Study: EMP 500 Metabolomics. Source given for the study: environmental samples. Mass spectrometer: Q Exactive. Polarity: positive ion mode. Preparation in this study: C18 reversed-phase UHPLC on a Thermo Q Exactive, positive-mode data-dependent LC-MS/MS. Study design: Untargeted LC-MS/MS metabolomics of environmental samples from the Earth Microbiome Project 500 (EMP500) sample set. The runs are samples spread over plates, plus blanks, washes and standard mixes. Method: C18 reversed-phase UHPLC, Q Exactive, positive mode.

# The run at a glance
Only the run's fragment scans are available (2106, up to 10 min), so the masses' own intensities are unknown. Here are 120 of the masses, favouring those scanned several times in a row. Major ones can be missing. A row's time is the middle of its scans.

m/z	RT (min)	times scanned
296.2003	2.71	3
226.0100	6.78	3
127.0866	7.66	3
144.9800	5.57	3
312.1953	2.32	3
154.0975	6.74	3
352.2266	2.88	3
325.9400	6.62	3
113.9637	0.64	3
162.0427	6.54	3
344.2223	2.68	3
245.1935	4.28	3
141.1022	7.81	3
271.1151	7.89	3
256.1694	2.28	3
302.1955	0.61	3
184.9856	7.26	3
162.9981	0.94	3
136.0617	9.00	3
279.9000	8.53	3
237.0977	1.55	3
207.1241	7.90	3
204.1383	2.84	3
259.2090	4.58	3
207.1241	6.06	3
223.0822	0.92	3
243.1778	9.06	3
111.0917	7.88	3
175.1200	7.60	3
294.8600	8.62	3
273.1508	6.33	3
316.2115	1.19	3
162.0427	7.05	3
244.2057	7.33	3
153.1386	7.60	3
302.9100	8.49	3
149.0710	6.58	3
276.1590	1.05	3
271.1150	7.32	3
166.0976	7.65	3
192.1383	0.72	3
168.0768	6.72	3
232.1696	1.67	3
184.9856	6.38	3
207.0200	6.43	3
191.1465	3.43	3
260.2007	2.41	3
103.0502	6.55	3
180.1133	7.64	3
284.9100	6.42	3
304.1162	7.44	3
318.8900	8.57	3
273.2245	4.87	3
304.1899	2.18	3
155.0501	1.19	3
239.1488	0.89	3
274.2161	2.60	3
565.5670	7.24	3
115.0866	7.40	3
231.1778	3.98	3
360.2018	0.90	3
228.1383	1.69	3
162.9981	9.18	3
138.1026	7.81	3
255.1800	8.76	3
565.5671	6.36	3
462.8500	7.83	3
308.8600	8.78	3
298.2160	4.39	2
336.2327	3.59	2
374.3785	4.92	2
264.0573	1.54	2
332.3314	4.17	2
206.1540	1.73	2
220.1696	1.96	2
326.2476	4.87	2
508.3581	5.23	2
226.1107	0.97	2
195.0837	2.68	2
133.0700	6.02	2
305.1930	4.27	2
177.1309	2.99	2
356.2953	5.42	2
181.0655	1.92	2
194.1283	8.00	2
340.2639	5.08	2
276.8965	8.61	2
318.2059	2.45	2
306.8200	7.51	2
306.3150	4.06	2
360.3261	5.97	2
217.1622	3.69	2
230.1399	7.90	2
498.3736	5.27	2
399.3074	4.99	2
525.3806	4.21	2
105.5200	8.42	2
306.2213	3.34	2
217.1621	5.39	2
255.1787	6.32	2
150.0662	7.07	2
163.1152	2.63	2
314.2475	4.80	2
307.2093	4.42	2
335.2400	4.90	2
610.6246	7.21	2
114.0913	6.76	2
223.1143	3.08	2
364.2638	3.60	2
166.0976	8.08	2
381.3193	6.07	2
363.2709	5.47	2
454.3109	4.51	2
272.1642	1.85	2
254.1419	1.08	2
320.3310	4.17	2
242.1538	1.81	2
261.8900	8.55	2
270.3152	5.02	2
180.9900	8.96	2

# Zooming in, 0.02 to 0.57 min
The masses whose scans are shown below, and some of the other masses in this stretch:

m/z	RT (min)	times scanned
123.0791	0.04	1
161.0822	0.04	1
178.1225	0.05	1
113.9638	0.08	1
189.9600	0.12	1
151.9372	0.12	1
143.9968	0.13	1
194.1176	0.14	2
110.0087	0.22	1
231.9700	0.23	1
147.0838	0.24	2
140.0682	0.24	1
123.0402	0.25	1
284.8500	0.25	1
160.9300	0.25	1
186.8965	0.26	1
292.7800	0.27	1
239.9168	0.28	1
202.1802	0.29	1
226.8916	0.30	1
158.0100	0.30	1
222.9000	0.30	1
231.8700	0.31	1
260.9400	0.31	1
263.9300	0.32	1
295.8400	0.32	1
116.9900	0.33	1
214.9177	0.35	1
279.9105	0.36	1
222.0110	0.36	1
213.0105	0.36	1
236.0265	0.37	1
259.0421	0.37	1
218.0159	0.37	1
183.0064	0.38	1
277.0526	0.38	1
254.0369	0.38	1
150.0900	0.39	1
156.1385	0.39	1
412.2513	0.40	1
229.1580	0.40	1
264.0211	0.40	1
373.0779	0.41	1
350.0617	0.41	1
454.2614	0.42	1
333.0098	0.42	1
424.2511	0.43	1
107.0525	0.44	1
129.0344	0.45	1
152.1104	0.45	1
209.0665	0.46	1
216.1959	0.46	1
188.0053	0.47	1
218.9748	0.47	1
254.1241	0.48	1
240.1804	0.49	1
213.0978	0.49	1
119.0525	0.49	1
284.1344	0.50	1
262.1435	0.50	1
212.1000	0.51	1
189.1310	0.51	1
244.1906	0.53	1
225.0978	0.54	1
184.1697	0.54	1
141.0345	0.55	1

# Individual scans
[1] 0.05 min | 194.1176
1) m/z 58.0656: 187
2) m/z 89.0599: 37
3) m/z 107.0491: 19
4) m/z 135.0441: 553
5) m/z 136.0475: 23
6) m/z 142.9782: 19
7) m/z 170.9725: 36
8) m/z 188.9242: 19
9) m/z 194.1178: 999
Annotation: Ion C11H16NO2+, likely [M]+ of C11H16NO2; structure open.
Structure candidates for C11H16NO2 [M]+, most likely first:
0.57 (4-carboxyphenyl)methyl-trimethylazanium, C[N+](C)(C)Cc1ccc(C(=O)O)cc1
0.06 (3-carboxyphenyl)methyl-trimethylazanium, C[N+](C)(C)Cc1cccc(C(=O)O)c1
0.37 other
Peak formulas, by exact mass:
m/z 194.1178 precursor
m/z 135.0441 C8H7O2+ (C3H9N lost)
m/z 58.0656 C3H8N+

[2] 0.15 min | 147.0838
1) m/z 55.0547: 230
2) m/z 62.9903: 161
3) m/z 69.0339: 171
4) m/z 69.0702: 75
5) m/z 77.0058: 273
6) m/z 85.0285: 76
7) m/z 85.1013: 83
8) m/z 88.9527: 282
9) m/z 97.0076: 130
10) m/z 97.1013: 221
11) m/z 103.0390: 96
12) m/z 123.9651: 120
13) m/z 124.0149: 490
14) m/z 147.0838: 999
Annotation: Ion C7H15OS+, likely [M+H]+ of C7H14OS; structure open.

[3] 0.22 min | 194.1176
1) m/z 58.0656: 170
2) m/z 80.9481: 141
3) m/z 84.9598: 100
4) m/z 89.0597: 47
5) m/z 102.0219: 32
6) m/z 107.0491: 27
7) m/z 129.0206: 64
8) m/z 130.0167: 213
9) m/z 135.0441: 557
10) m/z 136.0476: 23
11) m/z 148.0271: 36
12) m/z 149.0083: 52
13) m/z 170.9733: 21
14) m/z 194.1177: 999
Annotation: Ion C11H16NO2+, likely [M+H]+ of C11H15NO2; structure open.
Peak formulas, by exact mass:
m/z 194.1177 precursor
m/z 135.0441 C8H7O2+ (C3H9N lost)
m/z 107.0491 C7H7O+ (C4H9NO lost)
m/z 58.0656 C3H8N+

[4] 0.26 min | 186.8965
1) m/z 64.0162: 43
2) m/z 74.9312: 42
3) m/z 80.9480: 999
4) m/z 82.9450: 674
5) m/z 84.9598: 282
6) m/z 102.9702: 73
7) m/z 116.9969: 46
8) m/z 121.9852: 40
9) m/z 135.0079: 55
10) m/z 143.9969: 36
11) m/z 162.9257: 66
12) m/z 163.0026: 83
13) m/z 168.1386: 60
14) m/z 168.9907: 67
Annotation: Likely inorganic or metal-containing ion.

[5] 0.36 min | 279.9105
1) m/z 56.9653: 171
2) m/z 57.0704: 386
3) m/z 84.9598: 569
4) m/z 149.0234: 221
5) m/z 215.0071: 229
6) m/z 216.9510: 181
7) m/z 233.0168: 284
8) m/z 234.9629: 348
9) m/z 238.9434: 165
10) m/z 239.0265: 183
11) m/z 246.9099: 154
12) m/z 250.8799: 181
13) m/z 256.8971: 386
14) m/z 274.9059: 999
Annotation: Likely inorganic or metal-containing ion.

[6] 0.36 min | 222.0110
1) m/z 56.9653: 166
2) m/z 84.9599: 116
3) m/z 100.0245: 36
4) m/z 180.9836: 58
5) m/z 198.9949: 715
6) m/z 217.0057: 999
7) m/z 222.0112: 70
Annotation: Reads as calcium adduct ion (CaC5H12NO4S+).

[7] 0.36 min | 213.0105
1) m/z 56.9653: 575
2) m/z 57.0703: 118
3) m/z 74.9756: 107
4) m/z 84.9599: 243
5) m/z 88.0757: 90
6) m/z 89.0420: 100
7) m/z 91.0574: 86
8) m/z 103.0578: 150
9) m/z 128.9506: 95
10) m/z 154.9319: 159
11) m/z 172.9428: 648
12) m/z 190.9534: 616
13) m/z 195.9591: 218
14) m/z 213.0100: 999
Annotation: Likely inorganic or metal-containing ion.

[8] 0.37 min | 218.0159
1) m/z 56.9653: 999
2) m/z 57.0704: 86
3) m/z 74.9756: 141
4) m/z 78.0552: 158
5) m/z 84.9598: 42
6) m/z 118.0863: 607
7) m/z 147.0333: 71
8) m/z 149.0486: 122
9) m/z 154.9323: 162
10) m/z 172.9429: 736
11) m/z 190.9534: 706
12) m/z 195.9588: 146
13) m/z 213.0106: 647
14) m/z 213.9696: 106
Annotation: Unassigned.

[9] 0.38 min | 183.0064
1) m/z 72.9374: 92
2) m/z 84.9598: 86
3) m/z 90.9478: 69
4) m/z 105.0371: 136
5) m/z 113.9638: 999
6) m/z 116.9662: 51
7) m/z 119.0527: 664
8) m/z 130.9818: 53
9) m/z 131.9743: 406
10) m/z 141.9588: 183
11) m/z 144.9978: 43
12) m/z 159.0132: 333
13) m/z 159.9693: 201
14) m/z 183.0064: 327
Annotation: Likely inorganic or metal-containing ion.

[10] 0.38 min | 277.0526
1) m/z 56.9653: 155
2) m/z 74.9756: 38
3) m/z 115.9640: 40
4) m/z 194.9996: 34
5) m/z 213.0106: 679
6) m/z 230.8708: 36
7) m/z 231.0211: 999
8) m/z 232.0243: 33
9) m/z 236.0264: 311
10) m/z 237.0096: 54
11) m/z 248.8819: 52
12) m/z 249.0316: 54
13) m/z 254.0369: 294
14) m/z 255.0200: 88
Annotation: Likely metal adduct ion.

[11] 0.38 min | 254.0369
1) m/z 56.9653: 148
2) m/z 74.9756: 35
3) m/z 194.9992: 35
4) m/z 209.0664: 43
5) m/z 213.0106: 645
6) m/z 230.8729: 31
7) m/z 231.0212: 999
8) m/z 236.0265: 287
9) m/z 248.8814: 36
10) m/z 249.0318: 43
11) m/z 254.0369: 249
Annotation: Likely metal adduct ion.

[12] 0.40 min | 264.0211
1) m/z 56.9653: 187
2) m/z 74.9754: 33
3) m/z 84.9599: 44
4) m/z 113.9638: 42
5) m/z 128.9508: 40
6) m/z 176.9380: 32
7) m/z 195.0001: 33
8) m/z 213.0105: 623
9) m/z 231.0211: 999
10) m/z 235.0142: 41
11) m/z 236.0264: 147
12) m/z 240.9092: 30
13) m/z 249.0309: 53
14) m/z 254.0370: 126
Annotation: Neutral losses: CO to 236.0264. Formula candidates: C13H8ClFNO2+ 0.11.

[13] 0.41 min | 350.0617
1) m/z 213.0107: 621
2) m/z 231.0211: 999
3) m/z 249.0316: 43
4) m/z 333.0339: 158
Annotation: Formula candidates: C17H17ClNO3S+ 0.43; C16H17NO4PS+ 0.35.

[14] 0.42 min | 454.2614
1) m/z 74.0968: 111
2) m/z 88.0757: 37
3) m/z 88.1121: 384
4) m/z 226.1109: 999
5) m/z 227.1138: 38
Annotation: Tentative composition C18H41NNaO10+. This ion alone may not settle the call. Some main peaks are unassigned, so the spectrum may be mixed.

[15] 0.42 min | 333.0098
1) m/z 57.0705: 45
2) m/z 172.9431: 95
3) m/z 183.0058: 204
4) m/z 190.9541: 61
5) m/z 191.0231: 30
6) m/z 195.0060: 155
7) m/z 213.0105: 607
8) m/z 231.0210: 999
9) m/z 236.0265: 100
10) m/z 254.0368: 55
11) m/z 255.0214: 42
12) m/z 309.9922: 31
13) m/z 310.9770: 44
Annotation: [M+H]+ of C15H9ClN2O3S; best candidate, uncertain: O=C1NC(=S)N=C(O)C1=Cc1ccc(-c2ccc(Cl)cc2)o1.
Structure candidates for C15H9ClN2O3S [M+H]+, most likely first:
0.58 O=C1NC(=S)N=C(O)C1=Cc1ccc(-c2ccc(Cl)cc2)o1
0.42 other
Peak formulas, by exact mass:
m/z 254.0368 C15H9ClNO+ (HNO2S lost)
m/z 236.0265 C15H7ClN+ (H3NO3S lost)
m/z 231.0210 C13H8ClO2+
m/z 213.0105 C13H6ClO+

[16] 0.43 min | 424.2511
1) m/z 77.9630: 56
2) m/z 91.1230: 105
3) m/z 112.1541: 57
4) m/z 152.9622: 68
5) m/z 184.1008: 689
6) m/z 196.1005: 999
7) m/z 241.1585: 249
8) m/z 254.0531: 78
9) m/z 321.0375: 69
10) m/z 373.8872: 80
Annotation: Formula candidates: C26H35ClN3+ 0.12.

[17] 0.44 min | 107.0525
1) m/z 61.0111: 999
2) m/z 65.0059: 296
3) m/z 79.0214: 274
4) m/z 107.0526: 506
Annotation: Ion C4H11OS+, likely [M+H]+ of C4H10OS; structure open.
Structure candidates for C4H10OS [M+H]+, most likely first:
0.17 Diethyl sulfoxide, CCS(=O)CC
0.04 C=[SH](=O)CCC
0.79 other
Peak formulas, by exact mass:
m/z 107.0526 precursor
m/z 79.0214 C2H7OS+ (C2H4 lost)
m/z 65.0059 CH5OS+ (C3H6 lost)
m/z 61.0111 C2H5S+ (C2H6O lost)

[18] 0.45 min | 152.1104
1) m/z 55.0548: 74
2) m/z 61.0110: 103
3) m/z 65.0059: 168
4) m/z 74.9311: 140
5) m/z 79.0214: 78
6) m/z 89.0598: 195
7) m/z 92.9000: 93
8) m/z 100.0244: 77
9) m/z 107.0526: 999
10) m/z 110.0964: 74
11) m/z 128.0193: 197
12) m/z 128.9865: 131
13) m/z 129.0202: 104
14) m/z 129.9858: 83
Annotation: Tentative composition C6H18NOS+.
Peak formulas, by exact mass:
m/z 107.0526 C4H11OS+ (C2H7N lost)
m/z 79.0214 C2H7OS+ (C4H11N lost)
m/z 65.0059 CH5OS+ (C5H13N lost)
m/z 61.0110 C2H5S+
m/z 55.0548 C4H7+

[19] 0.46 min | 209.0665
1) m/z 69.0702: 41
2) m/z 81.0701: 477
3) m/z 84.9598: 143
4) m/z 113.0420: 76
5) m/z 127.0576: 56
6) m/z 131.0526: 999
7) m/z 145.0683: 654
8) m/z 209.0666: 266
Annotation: Tentative composition C8H17O2S2+.
Structure candidates for C8H16O2S2 [M+H]+, most likely first:
0.12 C[S+]([O-])C=CCCCC[S+](C)[O-] (in silico)
0.88 other
Peak formulas, by exact mass:
m/z 209.0666 precursor
m/z 145.0683 C7H13OS+ (CH4OS lost)
m/z 131.0526 C6H11OS+ (C2H6OS lost)
m/z 127.0576 C7H11S+
m/z 113.0420 C6H9S+
m/z 81.0701 C6H9+
m/z 69.0702 C5H9+

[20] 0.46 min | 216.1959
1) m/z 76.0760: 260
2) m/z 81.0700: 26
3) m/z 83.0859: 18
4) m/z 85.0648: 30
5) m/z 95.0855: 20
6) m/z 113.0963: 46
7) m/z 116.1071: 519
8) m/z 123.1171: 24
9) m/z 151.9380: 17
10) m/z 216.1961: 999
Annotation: Level 3: related to the [M+H]+ ion of 4-Hydroxy-1-(2-hydroxyethyl)-2,2,6,6-tetramethylpiperidine, CC1(C)CC(O)CC(C)(C)N1CCO, with +CH2 (+14.0157 Da). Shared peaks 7, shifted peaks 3. Formula C12H25NO2, [M+H]+. The formula is firmer than the structure.
Peak formulas, by exact mass:
m/z 216.1961 precursor
m/z 123.1171 C9H15+
m/z 116.1071 C6H14NO+
m/z 95.0855 C7H11+
m/z 85.0648 C5H9O+
m/z 83.0859 C6H11+
m/z 81.0700 C6H9+
m/z 76.0760 C3H10NO+

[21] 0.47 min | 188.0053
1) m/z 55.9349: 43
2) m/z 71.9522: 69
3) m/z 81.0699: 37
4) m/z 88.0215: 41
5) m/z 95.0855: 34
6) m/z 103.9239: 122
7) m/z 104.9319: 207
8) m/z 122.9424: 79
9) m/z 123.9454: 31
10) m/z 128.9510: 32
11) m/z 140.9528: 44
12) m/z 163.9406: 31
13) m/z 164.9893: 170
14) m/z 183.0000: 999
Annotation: Likely inorganic or metal-containing ion.

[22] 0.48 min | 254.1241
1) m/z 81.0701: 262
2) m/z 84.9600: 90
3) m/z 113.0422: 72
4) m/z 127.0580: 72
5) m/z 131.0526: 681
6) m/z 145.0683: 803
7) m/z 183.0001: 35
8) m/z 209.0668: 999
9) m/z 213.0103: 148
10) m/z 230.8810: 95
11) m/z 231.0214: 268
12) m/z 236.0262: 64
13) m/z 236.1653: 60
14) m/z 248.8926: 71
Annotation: Neutral losses: C2H7N to 209.0668.

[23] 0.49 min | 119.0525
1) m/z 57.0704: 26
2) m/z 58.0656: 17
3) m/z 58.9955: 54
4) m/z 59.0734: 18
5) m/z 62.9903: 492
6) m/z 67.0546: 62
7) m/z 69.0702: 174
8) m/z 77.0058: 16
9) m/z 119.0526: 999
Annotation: Ion C5H11OS+, likely [M+H]+ of C5H10OS; structure open.
Structure candidates for C5H10OS [M+H]+, most likely first:
0.41 3-methyl-1-sulfinylbutane, CC(C)CC=S=O
0.06 1-sulfinylpentane, CCCCC=[S+][O-] (in silico)
0.05 2-methyl-1-sulfinylbutane, CCC(C)C=S=O
0.48 other
Peak formulas, by exact mass:
m/z 119.0526 precursor
m/z 69.0702 C5H9+ (H2OS lost)
m/z 67.0546 C5H7+
m/z 62.9903 CH3OS+ (C4H8 lost)
m/z 58.9955 C2H3S+ (C3H8O lost)
m/z 57.0704 C4H9+ (CH2OS lost)

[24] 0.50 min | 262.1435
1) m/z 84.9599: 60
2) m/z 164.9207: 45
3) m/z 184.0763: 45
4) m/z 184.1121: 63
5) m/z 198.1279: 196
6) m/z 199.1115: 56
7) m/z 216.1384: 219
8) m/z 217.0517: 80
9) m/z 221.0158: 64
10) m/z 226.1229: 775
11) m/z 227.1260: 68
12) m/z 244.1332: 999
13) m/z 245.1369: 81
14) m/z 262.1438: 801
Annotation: Ion C15H20NO3+, likely [M+H]+ of C15H19NO3; structure open.
Structure candidates for C15H19NO3 [M+H]+, most likely first:
0.26 Sterostrein N, CC1(C)CC2C(O)(C1)C(=O)c1cnccc1C2(C)O
0.05 Psganpene A, CC1=C2CC3(C)C(=CC(O)C(O)C3C)C=C2NC1=O
0.69 other
Peak formulas, by exact mass:
m/z 262.1438 precursor
m/z 244.1332 C15H18NO2+ (H2O lost)
m/z 226.1229 C15H16NO+ (2 H2O lost)
m/z 216.1384 C14H18NO+ (CH2O2 lost)
m/z 199.1115 C14H15O+ (CH5NO2 lost)
m/z 198.1279 C14H16N+ (CH2O2 + H2O lost)
m/z 184.1121 C13H14N+ (C2H6O3 lost)
m/z 184.0763 C12H10NO+

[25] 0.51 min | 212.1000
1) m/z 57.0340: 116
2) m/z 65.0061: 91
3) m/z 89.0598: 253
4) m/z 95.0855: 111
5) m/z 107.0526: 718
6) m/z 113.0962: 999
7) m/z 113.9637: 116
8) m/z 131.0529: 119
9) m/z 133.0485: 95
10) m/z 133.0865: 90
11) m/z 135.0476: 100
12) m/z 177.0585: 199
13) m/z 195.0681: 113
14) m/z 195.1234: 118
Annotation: Small ions: 133.0865 C6H13O3+, 89.0598 C4H9O2+, 57.0340 C3H5O+. Commonly read as 89.0598 (polyethylene glycol unit), though other structures fit.

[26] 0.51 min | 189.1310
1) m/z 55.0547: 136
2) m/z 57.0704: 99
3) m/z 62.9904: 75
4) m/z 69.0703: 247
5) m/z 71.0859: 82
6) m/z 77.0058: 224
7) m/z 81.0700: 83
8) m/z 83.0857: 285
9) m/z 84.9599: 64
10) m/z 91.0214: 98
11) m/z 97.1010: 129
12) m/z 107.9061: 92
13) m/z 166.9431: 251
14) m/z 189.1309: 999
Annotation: Ion C10H21OS+, likely [M+H]+ of C10H20OS; structure open.
Peak formulas, by exact mass:
m/z 189.1309 precursor
m/z 97.1010 C7H13+ (C3H8OS lost)
m/z 91.0214 C3H7OS+ (C7H14 lost)
m/z 83.0857 C6H11+
m/z 81.0700 C6H9+
m/z 77.0058 C2H5OS+
m/z 71.0859 C5H11+
m/z 69.0703 C5H9+
m/z 62.9904 CH3OS+
m/z 57.0704 C4H9+
m/z 55.0547 C4H7+

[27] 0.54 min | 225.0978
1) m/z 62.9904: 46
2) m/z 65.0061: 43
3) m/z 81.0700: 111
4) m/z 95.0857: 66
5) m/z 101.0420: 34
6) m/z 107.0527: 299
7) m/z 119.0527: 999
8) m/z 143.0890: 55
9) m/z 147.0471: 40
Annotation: Tentative composition C9H13N4O3+. This ion alone may not settle the call. Some main peaks are unassigned, so the spectrum may be mixed.

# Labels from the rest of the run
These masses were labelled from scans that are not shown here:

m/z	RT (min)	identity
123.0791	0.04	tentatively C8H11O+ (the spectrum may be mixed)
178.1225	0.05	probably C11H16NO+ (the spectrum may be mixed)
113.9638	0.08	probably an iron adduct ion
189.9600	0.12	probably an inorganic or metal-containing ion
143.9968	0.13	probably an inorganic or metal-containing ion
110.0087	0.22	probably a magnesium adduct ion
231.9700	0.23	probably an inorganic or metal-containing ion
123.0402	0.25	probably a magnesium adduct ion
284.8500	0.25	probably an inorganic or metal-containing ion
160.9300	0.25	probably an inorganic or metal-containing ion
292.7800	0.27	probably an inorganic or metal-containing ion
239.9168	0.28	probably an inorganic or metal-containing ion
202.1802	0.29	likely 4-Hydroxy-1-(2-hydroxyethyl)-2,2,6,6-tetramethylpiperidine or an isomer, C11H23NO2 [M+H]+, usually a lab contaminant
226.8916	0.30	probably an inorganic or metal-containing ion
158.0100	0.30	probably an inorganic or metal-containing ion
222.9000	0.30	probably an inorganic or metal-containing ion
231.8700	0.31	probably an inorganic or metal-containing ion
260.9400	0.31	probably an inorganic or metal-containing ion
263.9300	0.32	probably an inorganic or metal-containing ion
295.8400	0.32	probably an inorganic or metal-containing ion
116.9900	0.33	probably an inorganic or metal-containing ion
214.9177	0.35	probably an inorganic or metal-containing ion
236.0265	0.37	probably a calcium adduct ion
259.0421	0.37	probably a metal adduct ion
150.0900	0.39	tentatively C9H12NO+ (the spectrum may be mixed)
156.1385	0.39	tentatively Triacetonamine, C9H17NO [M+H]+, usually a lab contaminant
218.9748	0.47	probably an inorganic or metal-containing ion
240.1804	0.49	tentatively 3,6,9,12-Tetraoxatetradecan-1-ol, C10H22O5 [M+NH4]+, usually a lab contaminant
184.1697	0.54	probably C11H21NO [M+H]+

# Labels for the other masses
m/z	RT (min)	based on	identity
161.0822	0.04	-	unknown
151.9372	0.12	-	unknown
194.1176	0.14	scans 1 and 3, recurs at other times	probably C11H16NO2 [M]+ (perhaps background, or a peak's tail)
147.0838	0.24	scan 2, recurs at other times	probably C7H14OS [M+H]+ (perhaps background, or a peak's tail)
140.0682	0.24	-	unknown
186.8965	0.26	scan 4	probably an inorganic or metal-containing ion
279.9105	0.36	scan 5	probably an inorganic or metal-containing ion
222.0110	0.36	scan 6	probably a calcium adduct ion
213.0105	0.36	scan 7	probably an inorganic or metal-containing ion
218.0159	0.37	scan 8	unknown
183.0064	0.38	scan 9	probably an inorganic or metal-containing ion
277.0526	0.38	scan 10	probably a metal adduct ion
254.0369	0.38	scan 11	probably a metal adduct ion
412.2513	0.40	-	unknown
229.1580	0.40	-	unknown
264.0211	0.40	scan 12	unknown
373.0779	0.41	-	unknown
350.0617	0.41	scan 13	unknown
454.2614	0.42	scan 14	tentatively C18H41NNaO10+ (the spectrum may be mixed)
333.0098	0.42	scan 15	tentatively O=C1NC(=S)N=C(O)C1=Cc1ccc(-c2ccc(Cl)cc2)o1, C15H9ClN2O3S [M+H]+
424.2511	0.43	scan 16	unknown
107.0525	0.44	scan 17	probably C4H10OS [M+H]+
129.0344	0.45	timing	probably [M+Na]+ of the molecule that gives 107.0525 (C4H10OS)
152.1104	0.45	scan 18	tentatively C6H18NOS+
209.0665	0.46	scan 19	tentatively C8H17O2S2+
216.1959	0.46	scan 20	probably C12H25NO2 [M+H]+
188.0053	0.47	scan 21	probably an inorganic or metal-containing ion
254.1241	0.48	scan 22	unknown
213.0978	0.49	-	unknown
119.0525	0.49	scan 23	probably C5H10OS [M+H]+
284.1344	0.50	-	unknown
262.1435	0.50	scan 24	probably C15H19NO3 [M+H]+
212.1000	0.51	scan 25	unknown
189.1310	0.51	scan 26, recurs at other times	probably C10H20OS [M+H]+ (perhaps background, or a peak's tail)
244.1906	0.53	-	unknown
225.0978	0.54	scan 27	tentatively C9H13N4O3+ (the spectrum may be mixed)
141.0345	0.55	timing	probably [M+Na]+ of the molecule that gives 119.0525 (C5H10OS)

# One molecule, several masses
- At 0.44 min, 2 masses probably come from one molecule, C4H10OS: 107.0525 [M+H]+ and 129.0344 [M+Na]+.
- At 0.49 min, 2 masses probably come from one molecule, C5H10OS: 119.0525 [M+H]+ and 141.0345 [M+Na]+.